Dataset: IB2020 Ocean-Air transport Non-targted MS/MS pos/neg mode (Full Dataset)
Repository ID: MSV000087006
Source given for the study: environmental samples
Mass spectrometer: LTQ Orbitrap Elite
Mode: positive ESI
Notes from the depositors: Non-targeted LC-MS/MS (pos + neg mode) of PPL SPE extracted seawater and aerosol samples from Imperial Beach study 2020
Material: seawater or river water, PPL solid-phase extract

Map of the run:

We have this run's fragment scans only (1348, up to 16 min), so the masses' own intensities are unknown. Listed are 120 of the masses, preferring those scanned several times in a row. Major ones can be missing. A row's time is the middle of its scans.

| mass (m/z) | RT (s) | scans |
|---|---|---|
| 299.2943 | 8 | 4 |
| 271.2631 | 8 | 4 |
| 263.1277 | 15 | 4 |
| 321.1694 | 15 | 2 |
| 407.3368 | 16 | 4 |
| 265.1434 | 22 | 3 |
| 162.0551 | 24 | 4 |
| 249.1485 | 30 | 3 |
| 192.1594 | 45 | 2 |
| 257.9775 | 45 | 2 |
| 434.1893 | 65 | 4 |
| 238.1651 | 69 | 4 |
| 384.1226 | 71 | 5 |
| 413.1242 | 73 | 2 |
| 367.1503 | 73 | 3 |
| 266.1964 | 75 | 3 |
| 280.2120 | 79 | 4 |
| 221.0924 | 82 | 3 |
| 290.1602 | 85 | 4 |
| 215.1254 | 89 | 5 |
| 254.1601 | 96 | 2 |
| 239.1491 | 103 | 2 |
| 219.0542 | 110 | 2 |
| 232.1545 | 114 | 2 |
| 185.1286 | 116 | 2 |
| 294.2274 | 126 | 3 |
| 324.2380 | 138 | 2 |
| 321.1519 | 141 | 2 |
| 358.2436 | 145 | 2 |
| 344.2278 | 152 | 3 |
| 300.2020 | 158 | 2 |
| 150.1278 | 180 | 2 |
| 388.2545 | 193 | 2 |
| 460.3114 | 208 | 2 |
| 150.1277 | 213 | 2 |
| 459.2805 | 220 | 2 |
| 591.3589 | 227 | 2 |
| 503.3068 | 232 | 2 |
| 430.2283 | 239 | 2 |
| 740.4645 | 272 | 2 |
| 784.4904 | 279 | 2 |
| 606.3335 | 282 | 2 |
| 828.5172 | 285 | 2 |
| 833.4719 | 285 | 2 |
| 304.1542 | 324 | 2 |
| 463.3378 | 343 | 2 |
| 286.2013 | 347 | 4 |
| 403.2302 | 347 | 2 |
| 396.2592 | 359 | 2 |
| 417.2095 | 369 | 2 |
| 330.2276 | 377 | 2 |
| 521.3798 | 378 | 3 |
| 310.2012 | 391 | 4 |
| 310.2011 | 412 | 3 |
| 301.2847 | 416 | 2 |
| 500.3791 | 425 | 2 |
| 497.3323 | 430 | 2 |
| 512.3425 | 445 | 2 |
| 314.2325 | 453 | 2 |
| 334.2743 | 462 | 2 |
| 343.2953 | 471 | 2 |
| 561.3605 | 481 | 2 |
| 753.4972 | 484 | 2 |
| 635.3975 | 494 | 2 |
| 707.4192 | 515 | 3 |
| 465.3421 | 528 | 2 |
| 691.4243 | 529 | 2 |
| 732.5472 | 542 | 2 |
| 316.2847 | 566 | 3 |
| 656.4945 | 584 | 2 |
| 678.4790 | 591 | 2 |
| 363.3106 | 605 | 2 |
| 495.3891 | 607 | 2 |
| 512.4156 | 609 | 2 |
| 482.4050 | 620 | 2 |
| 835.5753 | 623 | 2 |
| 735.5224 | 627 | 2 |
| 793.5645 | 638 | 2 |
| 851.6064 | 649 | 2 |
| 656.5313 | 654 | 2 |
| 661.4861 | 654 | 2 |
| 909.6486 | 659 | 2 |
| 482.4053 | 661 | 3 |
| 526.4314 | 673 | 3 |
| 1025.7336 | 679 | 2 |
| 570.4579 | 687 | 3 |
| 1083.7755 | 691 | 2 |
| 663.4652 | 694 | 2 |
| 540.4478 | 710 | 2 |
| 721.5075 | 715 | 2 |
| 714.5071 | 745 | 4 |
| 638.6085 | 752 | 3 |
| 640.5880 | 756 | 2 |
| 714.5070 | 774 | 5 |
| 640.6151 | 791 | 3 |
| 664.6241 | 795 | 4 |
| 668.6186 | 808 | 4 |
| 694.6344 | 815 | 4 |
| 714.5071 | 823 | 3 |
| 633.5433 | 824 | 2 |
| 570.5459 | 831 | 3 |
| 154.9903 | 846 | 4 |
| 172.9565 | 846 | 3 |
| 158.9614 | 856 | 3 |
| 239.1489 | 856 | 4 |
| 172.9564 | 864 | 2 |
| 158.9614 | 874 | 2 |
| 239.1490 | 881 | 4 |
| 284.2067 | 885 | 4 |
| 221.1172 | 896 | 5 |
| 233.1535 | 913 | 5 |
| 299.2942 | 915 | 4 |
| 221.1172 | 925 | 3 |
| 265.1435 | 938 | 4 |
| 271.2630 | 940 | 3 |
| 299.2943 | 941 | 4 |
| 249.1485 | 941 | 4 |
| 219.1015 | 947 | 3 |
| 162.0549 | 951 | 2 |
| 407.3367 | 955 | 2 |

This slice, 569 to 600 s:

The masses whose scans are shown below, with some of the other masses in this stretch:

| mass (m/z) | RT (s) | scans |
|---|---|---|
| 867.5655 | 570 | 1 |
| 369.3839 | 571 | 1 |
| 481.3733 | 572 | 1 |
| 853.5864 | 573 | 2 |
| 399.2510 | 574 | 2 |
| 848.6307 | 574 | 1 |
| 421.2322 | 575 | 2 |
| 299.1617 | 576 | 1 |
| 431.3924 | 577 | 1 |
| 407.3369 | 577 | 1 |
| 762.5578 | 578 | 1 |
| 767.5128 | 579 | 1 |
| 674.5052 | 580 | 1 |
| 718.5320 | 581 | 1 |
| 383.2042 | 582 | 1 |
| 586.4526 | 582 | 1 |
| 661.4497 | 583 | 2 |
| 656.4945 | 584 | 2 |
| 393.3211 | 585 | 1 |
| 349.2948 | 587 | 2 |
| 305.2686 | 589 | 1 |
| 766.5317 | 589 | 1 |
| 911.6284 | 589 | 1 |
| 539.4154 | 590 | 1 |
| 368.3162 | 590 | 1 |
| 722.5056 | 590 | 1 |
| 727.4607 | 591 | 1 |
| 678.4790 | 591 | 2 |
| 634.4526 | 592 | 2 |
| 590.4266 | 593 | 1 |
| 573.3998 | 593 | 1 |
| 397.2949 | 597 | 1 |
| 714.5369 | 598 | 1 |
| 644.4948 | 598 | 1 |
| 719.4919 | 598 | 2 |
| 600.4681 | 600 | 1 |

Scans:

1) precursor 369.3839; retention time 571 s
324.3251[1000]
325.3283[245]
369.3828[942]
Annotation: Likely Stearamidopropyl dimethylamine, CCCCCCCCCCCCCCCCCC(=O)NCCCN(C)C or a close isomer (C23H48N2O, [M+H]+).
Annotated peaks:
324.3251 C21H42NO+ (loss of C2H7N)
369.3828 C23H49N2O+ (precursor)

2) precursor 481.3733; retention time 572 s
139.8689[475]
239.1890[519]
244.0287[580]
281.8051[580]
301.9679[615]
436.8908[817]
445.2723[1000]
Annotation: Ion formula probably C25H53O8+. A better scan would help confirm this.

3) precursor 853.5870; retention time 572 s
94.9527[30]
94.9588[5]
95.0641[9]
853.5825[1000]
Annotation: Ion formula probably C42H86NaO15+. This ion alone may not settle the call.

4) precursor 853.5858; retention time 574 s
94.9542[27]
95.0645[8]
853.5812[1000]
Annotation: Ion formula probably C42H86NaO15+. This ion alone may not settle the call.

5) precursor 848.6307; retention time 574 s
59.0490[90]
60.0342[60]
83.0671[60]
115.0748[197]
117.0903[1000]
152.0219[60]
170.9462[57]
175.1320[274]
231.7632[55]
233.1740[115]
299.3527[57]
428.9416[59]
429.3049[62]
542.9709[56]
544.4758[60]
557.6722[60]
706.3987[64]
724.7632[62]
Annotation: Likely CC(O)COC(C)COC(C)COC(C)COC(C)COC(C)COC(C)COC(C)COC(C)COC(C)COC(C)COC(C)COC(C)COC(C)CO (C42H86O15, [M+NH4]+). Likely class: Organooxygen compounds.
Annotated peaks:
59.0490 C3H7O+
115.0748 C6H11O2+
117.0903 C6H13O2+
175.1320 C9H19O3+
233.1740 C12H25O4+
Possible structures for C42H86O15 [M+NH4]+ (probability):
CC(O)COC(C)COC(C)COC(C)COC(C)COC(C)COC(C)COC(C)COC(C)COC(C)COC(C)COC(C)COC(C)COC(C)CO (0.71)
none of these (0.29)

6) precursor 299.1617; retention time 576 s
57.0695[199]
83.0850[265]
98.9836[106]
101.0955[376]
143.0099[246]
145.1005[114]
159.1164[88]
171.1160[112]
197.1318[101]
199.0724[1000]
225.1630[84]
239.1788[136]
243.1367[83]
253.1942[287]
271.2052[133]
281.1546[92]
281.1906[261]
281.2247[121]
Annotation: Likely Bis(2-butoxyethyl) hydrogen phosphate, CCCCOCCOP(=O)(O)OCCOCCCC or a close isomer (C12H27O6P, [M+H]+).
Annotated peaks:
57.0695 C4H9+
83.0850 C6H11+
98.9836 H4O4P+
101.0955 C6H13O+ (loss of C6H15O5P)
143.0099 C2H8O5P+ (loss of C10H20O)
145.1005 C11H13+
159.1164 C12H15+
199.0724 C6H16O5P+ (loss of C6H12O)
Possible structures for C12H27O6P [M+H]+ (probability):
Bis(2-butoxyethyl) hydrogen phosphate, CCCCOCCOP(=O)(O)OCCOCCCC (0.30)
none of these (0.70)

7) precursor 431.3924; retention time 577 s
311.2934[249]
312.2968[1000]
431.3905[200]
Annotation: Ion formula probably C25H52NO4+. The selected precursor is its M+1 isotope peak.

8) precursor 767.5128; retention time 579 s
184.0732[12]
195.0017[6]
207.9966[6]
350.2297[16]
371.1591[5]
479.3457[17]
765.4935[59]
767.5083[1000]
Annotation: Ion formula C37H76NaO14+; adduct and structure open. This ion alone may not settle the call.

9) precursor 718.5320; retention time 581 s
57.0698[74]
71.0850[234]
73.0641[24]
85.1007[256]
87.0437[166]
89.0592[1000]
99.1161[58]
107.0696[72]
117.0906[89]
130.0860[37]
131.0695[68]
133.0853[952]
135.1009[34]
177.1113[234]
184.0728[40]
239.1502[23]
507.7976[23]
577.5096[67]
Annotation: C35H76NO13+; most likely C35H72O13 as [M+NH4]+. No structure assigned. Likely class: Organooxygen compounds.
Annotated peaks:
57.0698 C4H9+
71.0850 C5H11+
85.1007 C6H13+
87.0437 C4H7O2+
89.0592 C4H9O2+
99.1161 C7H15+
107.0696 C4H11O3+
117.0906 C6H13O2+
131.0695 C6H11O3+
133.0853 C6H13O3+
177.1113 C8H17O4+
Possible structures for C35H72O13 [M+NH4]+ (probability):
CCCCCCCCCCCOCCOCCOCCOCCOCCOCCOCCOCCOCCOCCOCCOCCO (0.48)
none of these (0.52)

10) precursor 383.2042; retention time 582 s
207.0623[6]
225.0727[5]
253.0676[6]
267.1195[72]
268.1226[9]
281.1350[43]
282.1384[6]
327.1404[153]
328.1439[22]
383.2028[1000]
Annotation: Likely Tributyl citrate, CCCCOC(=O)CC(O)(CC(=O)OCCCC)C(=O)OCCCC (C18H32O7, [M+Na]+).
Annotated peaks:
207.0623 C9H12NaO4+ (loss of C9H20O3)
267.1195 C12H20NaO5+ (loss of C6H12O2)
281.1350 C13H22NaO5+ (loss of C5H10O2)
327.1404 C14H24NaO7+ (loss of C4H8)
383.2028 C18H32NaO7+ (precursor)
Possible structures for C18H32O7 [M+Na]+ (probability):
Tributyl citrate, CCCCOC(=O)CC(O)(CC(=O)OCCCC)C(=O)OCCCC (0.86)
tris(2-methylpropyl) 2-hydroxypropane-1,2,3-tricarboxylate, CC(C)COC(=O)CC(O)(CC(=O)OCC(C)C)C(=O)OCC(C)C (0.06)
none of these (0.08)

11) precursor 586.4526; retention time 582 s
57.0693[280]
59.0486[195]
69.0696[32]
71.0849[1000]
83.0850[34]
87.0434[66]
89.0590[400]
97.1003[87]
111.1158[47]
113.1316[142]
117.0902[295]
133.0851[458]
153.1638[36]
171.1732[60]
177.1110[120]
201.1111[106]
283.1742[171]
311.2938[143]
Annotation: [M+NH4]+ of C29H60O10; a weak lead is CCCCCCCCCCCOCCOCCOCCOCCOCCOCCOCCOCCOCCO or something close to it. Likely class: Organooxygen compounds.
Annotated peaks:
57.0693 C4H9+
59.0486 C3H7O+
71.0849 C5H11+
87.0434 C4H7O2+
89.0590 C4H9O2+
97.1003 C7H13+
111.1158 C8H15+
113.1316 C8H17+
117.0902 C6H13O2+
133.0851 C6H13O3+
171.1732 C11H23O+
177.1110 C8H17O4+
201.1111 C10H17O4+
283.1742 C12H27O7+
311.2938 C20H39O2+

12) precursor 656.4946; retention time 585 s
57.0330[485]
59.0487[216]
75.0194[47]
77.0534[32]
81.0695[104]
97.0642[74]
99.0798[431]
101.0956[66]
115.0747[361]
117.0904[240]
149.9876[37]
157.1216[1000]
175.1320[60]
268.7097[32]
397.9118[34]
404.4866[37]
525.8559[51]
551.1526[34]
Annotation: C33H70NO11+; most likely C33H66O11 as [M+NH4]+. No structure assigned.
Annotated peaks:
57.0330 C3H5O+
59.0487 C3H7O+
81.0695 C6H9+
97.0642 C6H9O+
99.0798 C6H11O+
101.0956 C6H13O+
115.0747 C6H11O2+
117.0904 C6H13O2+
157.1216 C9H17O2+
175.1320 C9H19O3+
Possible structures for C33H66O11 [M+NH4]+ (probability):
C=CCOCC(C)OCC(C)OCC(C)OCC(C)OCC(C)OCC(C)OCC(C)OCC(C)OCC(C)OCC(C)O (in silico) (0.10)
C=CCOC(C)COC(C)COC(C)COC(C)COC(C)COC(C)COC(C)COC(C)COC(C)COC(C)CO (in silico) (0.08)
CCC(C)(C)C(=O)OCC(C)OCC(C)OCC(C)OCC(C)OCC(C)OCC(C)OCC(C)OCC(C)OCC(C)O (0.03)
C=CCOCCCOCCCOCCCOCCCOCCCOCCCOCCCOCCCOCCCOCC(C)O (0.03)
none of these (0.76)

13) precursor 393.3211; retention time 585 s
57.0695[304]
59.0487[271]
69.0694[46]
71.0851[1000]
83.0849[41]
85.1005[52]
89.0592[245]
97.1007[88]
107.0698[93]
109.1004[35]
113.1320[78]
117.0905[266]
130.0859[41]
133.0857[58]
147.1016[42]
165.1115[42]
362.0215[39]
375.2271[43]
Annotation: C21H45O6+; most likely C21H44O6 as [M+H]+. No structure assigned.
Annotated peaks:
57.0695 C4H9+
59.0487 C3H7O+
69.0694 C5H9+
71.0851 C5H11+
83.0849 C6H11+
85.1005 C6H13+
97.1007 C7H13+
107.0698 C4H11O3+
113.1320 C8H17+
117.0905 C6H13O2+
147.1016 C7H15O3+
165.1115 C7H17O4+
Possible structures for C21H44O6 [M+H]+ (probability):
CCCCCCCCOCC(C)OCC(C)OCC(C)OCCOCCO (in silico) (0.15)
CCCCC(CC)COCC(C)OCC(C)OCC(C)OCCOCCO (in silico) (0.05)
none of these (0.80)

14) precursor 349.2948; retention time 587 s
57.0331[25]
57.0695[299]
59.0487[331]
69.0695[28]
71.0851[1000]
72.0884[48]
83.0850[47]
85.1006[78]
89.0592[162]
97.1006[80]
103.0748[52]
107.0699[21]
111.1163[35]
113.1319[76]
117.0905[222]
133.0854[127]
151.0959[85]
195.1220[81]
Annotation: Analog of 3,6,9,12-Tetraoxatetracosan-1-ol (CCCCCCCCCCCCOCCOCCOCCOCCO); mass difference -14.0157, -CH2. So [M+H]+ of C19H40O5. The formula is firmer than the structure.
Annotated peaks:
57.0695 C4H9+
59.0487 C3H7O+
69.0695 C5H9+
71.0851 C5H11+
83.0850 C6H11+
85.1006 C6H13+
97.1006 C7H13+
103.0748 C5H11O2+
107.0699 C4H11O3+
111.1163 C8H15+
113.1319 C8H17+
117.0905 C6H13O2+
151.0959 C6H15O4+ (loss of C13H26O)
195.1220 C8H19O5+ (loss of C11H22)

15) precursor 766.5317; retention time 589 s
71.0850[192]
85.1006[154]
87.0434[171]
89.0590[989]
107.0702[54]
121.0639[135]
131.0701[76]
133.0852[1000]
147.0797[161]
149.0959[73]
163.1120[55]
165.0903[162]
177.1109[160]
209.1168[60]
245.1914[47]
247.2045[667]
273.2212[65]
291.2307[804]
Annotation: [M+NH4]+ of C39H72O13; a weak lead is CCCCCCCCCc1ccc(OCCOCCOCCOCCOCCOCCOCCOCCOCCOCCOCCOCCO)cc1 or something close to it.
Annotated peaks:
71.0850 C5H11+
85.1006 C6H13+
87.0434 C4H7O2+
89.0590 C4H9O2+
107.0702 C4H11O3+
121.0639 C8H9O+
131.0701 C6H11O3+
133.0852 C6H13O3+
147.0797 C10H11O+
149.0959 C10H13O+
163.1120 C11H15O+
165.0903 C10H13O2+
177.1109 C8H17O4+
209.1168 C12H17O3+
247.2045 C17H27O+
291.2307 C19H31O2+
Possible structures for C39H72O13 [M+NH4]+ (probability):
CCCCCCCCCc1ccc(OCCOCCOCCOCCOCCOCCOCCOCCOCCOCCOCCOCCO)cc1 (0.33)
CCCCCCC(C)(C)c1ccc(OCCOCCOCCOCCOCCOCCOCCOCCOCCOCCOCCOCCO)cc1 (0.04)
none of these (0.63)

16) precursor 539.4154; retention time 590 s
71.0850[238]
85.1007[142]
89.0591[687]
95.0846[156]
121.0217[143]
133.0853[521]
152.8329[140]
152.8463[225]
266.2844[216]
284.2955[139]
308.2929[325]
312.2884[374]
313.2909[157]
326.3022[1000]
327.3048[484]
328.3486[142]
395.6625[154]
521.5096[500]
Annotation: Ion formula probably C28H59O9+.

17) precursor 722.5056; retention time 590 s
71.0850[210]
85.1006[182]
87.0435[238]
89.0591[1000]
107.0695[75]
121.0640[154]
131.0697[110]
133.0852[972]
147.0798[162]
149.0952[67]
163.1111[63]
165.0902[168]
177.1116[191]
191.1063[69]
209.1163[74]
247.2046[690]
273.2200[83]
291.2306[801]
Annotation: [M+NH4]+ of C37H68O12; a weak lead is CCCCCCCCCc1ccc(OCCOCCOCCOCCOCCOCCOCCOCCOCCOCCOCCO)cc1 or something close to it.
Annotated peaks:
71.0850 C5H11+
85.1006 C6H13+
87.0435 C4H7O2+
89.0591 C4H9O2+
107.0695 C4H11O3+
121.0640 C8H9O+
131.0697 C6H11O3+
133.0852 C6H13O3+
147.0798 C10H11O+
149.0952 C10H13O+
163.1111 C11H15O+
165.0902 C10H13O2+
177.1116 C8H17O4+
191.1063 C12H15O2+
209.1163 C12H17O3+
247.2046 C17H27O+
273.2200 C19H29O+
291.2306 C19H31O2+
Possible structures for C37H68O12 [M+NH4]+ (probability):
CCCCCCCCCc1ccc(OCCOCCOCCOCCOCCOCCOCCOCCOCCOCCOCCO)cc1 (0.37)
CCCCCCC(C)(C)c1ccc(OCCOCCOCCOCCOCCOCCOCCOCCOCCOCCOCCO)cc1 (0.11)
CCC(C)CCC(CC)c1ccc(OCCOCCOCCOCCOCCOCCOCCOCCOCCOCCOCCO)cc1 (0.06)
none of these (0.46)

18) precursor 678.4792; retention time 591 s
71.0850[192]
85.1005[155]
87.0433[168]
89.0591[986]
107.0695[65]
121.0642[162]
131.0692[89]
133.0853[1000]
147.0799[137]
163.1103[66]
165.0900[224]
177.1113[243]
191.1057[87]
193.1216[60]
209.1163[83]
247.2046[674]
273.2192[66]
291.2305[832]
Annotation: [M+NH4]+ of C35H64O11; a weak lead is CCCCCCCCCc1ccc(OCCOCCOCCOCCOCCOCCOCCOCCOCCOCCO)cc1 or something close to it.
Annotated peaks:
71.0850 C5H11+
85.1005 C6H13+
87.0433 C4H7O2+
89.0591 C4H9O2+
107.0695 C4H11O3+
121.0642 C8H9O+
131.0692 C6H11O3+
133.0853 C6H13O3+
147.0799 C10H11O+
163.1103 C11H15O+
165.0900 C10H13O2+
177.1113 C8H17O4+
191.1057 C12H15O2+
193.1216 C12H17O2+
209.1163 C12H17O3+
247.2046 C17H27O+
273.2192 C19H29O+
291.2305 C19H31O2+
Possible structures for C35H64O11 [M+NH4]+ (probability):
CCCCCCCCCc1ccc(OCCOCCOCCOCCOCCOCCOCCOCCOCCOCCO)cc1 (0.17)
CCCCCCC(C)(C)c1ccc(OCCOCCOCCOCCOCCOCCOCCOCCOCCOCCO)cc1 (0.14)
CC(C)CC(C)CC(C)c1ccc(OCCOCCOCCOCCOCCOCCOCCOCCOCCOCCO)cc1 (0.06)
none of these (0.63)

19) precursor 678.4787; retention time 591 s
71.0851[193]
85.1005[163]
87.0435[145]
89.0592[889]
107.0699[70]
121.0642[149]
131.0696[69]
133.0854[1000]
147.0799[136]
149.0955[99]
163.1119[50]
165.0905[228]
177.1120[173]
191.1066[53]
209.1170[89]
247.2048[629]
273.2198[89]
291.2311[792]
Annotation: [M+NH4]+ of C35H64O11; a weak lead is CCCCCCCCCc1ccc(OCCOCCOCCOCCOCCOCCOCCOCCOCCOCCO)cc1 or something close to it.
Annotated peaks:
71.0851 C5H11+
85.1005 C6H13+
87.0435 C4H7O2+
89.0592 C4H9O2+
107.0699 C4H11O3+
121.0642 C8H9O+
131.0696 C6H11O3+
133.0854 C6H13O3+
147.0799 C10H11O+
149.0955 C10H13O+
163.1119 C11H15O+
165.0905 C10H13O2+
177.1120 C8H17O4+
191.1066 C12H15O2+
209.1170 C12H17O3+
247.2048 C17H27O+
273.2198 C19H29O+
291.2311 C19H31O2+
Possible structures for C35H64O11 [M+NH4]+ (probability):
CCCCCCCCCc1ccc(OCCOCCOCCOCCOCCOCCOCCOCCOCCOCCO)cc1 (0.17)
CCCCCCC(C)(C)c1ccc(OCCOCCOCCOCCOCCOCCOCCOCCOCCOCCO)cc1 (0.14)
CC(C)CC(C)CC(C)c1ccc(OCCOCCOCCOCCOCCOCCOCCOCCOCCOCCO)cc1 (0.06)
none of these (0.63)

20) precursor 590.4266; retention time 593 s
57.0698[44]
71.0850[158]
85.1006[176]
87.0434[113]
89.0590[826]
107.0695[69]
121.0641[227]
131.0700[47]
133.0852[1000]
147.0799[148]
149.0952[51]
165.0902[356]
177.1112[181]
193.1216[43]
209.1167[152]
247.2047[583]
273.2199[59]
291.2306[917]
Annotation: [M+NH4]+ of C31H56O9; a weak lead is CCCCCCCCCc1ccc(OCCOCCOCCOCCOCCOCCOCCOCCO)cc1 or something close to it. Likely class: Phenol ethers.
Annotated peaks:
57.0698 C4H9+
71.0850 C5H11+
85.1006 C6H13+
87.0434 C4H7O2+
107.0695 C4H11O3+
121.0641 C8H9O+
131.0700 C6H11O3+
147.0799 C10H11O+
149.0952 C10H13O+
165.0902 C10H13O2+
193.1216 C12H17O2+
209.1167 C12H17O3+
247.2047 C17H27O+
273.2199 C19H29O+
291.2306 C19H31O2+
Possible structures for C31H56O9 [M+NH4]+ (probability):
CCCCCCCCCc1ccc(OCCOCCOCCOCCOCCOCCOCCOCCO)cc1 (0.30)
CCCCCCC(C)(C)c1ccc(OCCOCCOCCOCCOCCOCCOCCOCCO)cc1 (0.20)
none of these (0.50)

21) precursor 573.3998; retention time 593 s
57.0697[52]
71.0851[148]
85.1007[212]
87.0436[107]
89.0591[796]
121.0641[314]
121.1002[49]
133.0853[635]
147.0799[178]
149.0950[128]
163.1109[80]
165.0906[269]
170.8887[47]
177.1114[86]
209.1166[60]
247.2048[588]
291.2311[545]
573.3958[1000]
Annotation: Elutes with scan 20, and together they fit one molecule, C31H56O9, as [M+NH4]+ there and [M+H]+ here. [M+H]+ of C31H56O9; a weak lead is CCCCCCCCCc1ccc(OCCOCCOCCOCCOCCOCCOCCOCCO)cc1 or something close to it.
Annotated peaks:
57.0697 C4H9+
71.0851 C5H11+
85.1007 C6H13+
87.0436 C4H7O2+
121.0641 C8H9O+
121.1002 C9H13+
147.0799 C10H11O+
149.0950 C10H13O+
163.1109 C11H15O+
165.0906 C10H13O2+
209.1166 C12H17O3+
247.2048 C17H27O+
291.2311 C19H31O2+
573.3958 C31H57O9+ (precursor)
Possible structures for C31H56O9 [M+H]+ (probability):
CCCCCCCCCc1ccc(OCCOCCOCCOCCOCCOCCOCCOCCO)cc1 (0.24)
CCCCCCC(C)(C)c1ccc(OCCOCCOCCOCCOCCOCCOCCOCCO)cc1 (0.06)
CCC(C)CCC(CC)c1ccc(OCCOCCOCCOCCOCCOCCOCCOCCO)cc1 (0.03)
none of these (0.67)

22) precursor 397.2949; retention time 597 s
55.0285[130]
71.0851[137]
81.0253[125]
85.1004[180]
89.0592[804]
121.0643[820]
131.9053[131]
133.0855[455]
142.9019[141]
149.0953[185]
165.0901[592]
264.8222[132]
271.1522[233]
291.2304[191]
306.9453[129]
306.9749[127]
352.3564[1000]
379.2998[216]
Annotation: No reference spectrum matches. No formula scored well. Fragments with one fitting formula: 149.0953 C10H13O+, 133.0855 C6H13O3+, 121.0643 C8H9O+, 89.0592 C4H9O2+, 85.1004 C6H13+, 71.0851 C5H11+, 55.0285 C2H3N2+. Often a marker: 133.0855 (polyethylene glycol unit), 89.0592 (polyethylene glycol unit); isomers are possible.

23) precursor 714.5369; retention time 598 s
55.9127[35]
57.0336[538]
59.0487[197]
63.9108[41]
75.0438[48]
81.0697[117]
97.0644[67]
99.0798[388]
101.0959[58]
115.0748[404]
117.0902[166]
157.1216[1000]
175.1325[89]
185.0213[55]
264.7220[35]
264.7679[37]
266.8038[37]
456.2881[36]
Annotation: Ion formula probably C36H76NO12+.
Annotated peaks:
57.0336 C3H5O+
59.0487 C3H7O+
75.0438 C3H7O2+
81.0697 C6H9+
97.0644 C6H9O+
99.0798 C6H11O+
101.0959 C6H13O+
115.0748 C6H11O2+
117.0902 C6H13O2+
157.1216 C9H17O2+
175.1325 C9H19O3+
Possible structures for C36H72O12 [M+NH4]+ (probability):
C=CCOCC(C)OCC(C)OCC(C)OCC(C)OCC(C)OCC(C)OCC(C)OCC(C)OCC(C)OCC(C)OCC(C)O (in silico) (0.14)
none of these (0.86)

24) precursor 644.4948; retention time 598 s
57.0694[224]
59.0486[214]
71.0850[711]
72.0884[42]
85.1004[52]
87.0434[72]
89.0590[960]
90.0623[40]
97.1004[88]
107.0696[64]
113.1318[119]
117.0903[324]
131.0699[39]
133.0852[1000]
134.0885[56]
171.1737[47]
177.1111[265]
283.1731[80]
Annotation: [M+NH4]+ of C32H66O11; a weak lead is CCCCCCCCCCCCOCCOCCOCCOCCOCCOCCOCCOCCOCCOCCO or something close to it.
Annotated peaks:
57.0694 C4H9+
59.0486 C3H7O+
71.0850 C5H11+
85.1004 C6H13+
87.0434 C4H7O2+
89.0590 C4H9O2+
97.1004 C7H13+
107.0696 C4H11O3+
113.1318 C8H17+
117.0903 C6H13O2+
133.0852 C6H13O3+
171.1737 C11H23O+
177.1111 C8H17O4+
283.1731 C12H27O7+

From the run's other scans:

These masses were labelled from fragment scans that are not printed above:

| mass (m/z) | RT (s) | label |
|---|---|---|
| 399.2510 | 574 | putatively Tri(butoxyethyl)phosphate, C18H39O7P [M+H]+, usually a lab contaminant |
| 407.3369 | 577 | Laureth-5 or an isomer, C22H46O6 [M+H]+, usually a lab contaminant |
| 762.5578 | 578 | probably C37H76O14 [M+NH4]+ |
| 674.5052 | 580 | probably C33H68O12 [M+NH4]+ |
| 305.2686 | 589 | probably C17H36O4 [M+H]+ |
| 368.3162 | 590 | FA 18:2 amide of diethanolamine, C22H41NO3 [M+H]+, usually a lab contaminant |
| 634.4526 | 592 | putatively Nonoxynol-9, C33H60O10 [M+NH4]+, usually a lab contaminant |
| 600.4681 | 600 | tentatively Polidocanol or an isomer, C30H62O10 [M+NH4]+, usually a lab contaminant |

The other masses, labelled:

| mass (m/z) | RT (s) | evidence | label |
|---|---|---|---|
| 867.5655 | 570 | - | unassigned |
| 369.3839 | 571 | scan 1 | likely Stearamidopropyl dimethylamine or an isomer, C23H48N2O [M+H]+, usually a lab contaminant |
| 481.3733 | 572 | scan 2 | tentatively C25H53O8+ |
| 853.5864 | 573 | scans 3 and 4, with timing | probably [M+Na]+ of the molecule that gives 848.6307 (C42H86O15), usually a lab contaminant |
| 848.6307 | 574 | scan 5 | likely CC(O)COC(C)COC(C)COC(C)COC(C)COC(C)COC(C)COC(C)COC(C)COC(C)COC(C)COC(C)COC(C)COC(C)CO, C42H86O15 [M+NH4]+, usually a lab contaminant |
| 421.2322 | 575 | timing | probably [M+Na]+ of the molecule that gives 399.2510 (putatively Tri(butoxyethyl)phosphate), usually a lab contaminant |
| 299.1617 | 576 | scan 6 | likely Bis(2-butoxyethyl) hydrogen phosphate or an isomer, C12H27O6P [M+H]+, usually a lab contaminant |
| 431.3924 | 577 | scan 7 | perhaps an isotope peak of C25H52NO4+ |
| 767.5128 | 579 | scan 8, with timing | probably [M+Na]+ of the molecule that gives 762.5578 (C37H76O14) |
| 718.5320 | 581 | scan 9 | probably C35H72O13 [M+NH4]+ |
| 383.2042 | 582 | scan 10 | likely Tributyl citrate, C18H32O7 [M+Na]+, usually a lab contaminant |
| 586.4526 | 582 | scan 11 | tentatively CCCCCCCCCCCOCCOCCOCCOCCOCCOCCOCCOCCOCCO or an isomer, C29H60O10 [M+NH4]+, usually a lab contaminant |
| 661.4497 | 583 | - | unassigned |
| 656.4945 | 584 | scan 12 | probably C33H66O11 [M+NH4]+ |
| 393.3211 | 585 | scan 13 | probably C21H44O6 [M+H]+ |
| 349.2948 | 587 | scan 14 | probably C19H40O5 [M+H]+ |
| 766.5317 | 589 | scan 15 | tentatively CCCCCCCCCc1ccc(OCCOCCOCCOCCOCCOCCOCCOCCOCCOCCOCCOCCO)cc1 or an isomer, C39H72O13 [M+NH4]+, usually a lab contaminant |
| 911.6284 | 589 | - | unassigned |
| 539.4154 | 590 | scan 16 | tentatively C28H59O9+ |
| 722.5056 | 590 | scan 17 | tentatively CCCCCCCCCc1ccc(OCCOCCOCCOCCOCCOCCOCCOCCOCCOCCOCCO)cc1 or an isomer, C37H68O12 [M+NH4]+, usually a lab contaminant |
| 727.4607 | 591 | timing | probably [M+Na]+ of the molecule that gives 722.5056 (C37H68O12), usually a lab contaminant |
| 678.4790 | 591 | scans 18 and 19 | tentatively CCCCCCCCCc1ccc(OCCOCCOCCOCCOCCOCCOCCOCCOCCOCCO)cc1 or an isomer, C35H64O11 [M+NH4]+, usually a lab contaminant |
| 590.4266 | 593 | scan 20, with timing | probably [M+NH4]+ of the molecule that gives 573.3998 (tentatively CCCCCCCCCc1ccc(OCCOCCOCCOCCOCCOCCOCCOCCO)cc1 or an isomer), usually a lab contaminant |
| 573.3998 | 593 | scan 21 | tentatively CCCCCCCCCc1ccc(OCCOCCOCCOCCOCCOCCOCCOCCO)cc1 or an isomer, C31H56O9 [M+H]+, usually a lab contaminant |
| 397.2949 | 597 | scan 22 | unassigned |
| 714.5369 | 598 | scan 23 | tentatively C36H76NO12+ |
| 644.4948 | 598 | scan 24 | tentatively CCCCCCCCCCCCOCCOCCOCCOCCOCCOCCOCCOCCOCCOCCO or an isomer, C32H66O11 [M+NH4]+, usually a lab contaminant |
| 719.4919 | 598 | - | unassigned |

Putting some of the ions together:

- At 574 s, 2 masses probably come from one molecule, putatively Tri(butoxyethyl)phosphate (C18H39O7P), usually a lab contaminant: 399.2510 [M+H]+ and 421.2322 [M+Na]+.
- At 574 s, 2 masses probably come from one molecule, likely CC(O)COC(C)COC(C)COC(C)COC(C)COC(C)COC(C)COC(C)COC(C)COC(C)COC(C)COC(C)COC(C)COC(C)CO (C42H86O15), usually a lab contaminant: 848.6307 [M+NH4]+ and 853.5864 [M+Na]+.
- At 578 s, 2 masses probably come from one molecule, C37H76O14: 762.5578 [M+NH4]+ and 767.5128 [M+Na]+.
- At 590 s, 2 masses probably come from one molecule, tentatively CCCCCCCCCc1ccc(OCCOCCOCCOCCOCCOCCOCCOCCOCCOCCOCCO)cc1 or an isomer (C37H68O12), usually a lab contaminant: 722.5056 [M+NH4]+ and 727.4607 [M+Na]+.
- At 593 s, 2 masses probably come from one molecule, tentatively CCCCCCCCCc1ccc(OCCOCCOCCOCCOCCOCCOCCOCCO)cc1 or an isomer (C31H56O9), usually a lab contaminant: 573.3998 [M+H]+ and 590.4266 [M+NH4]+.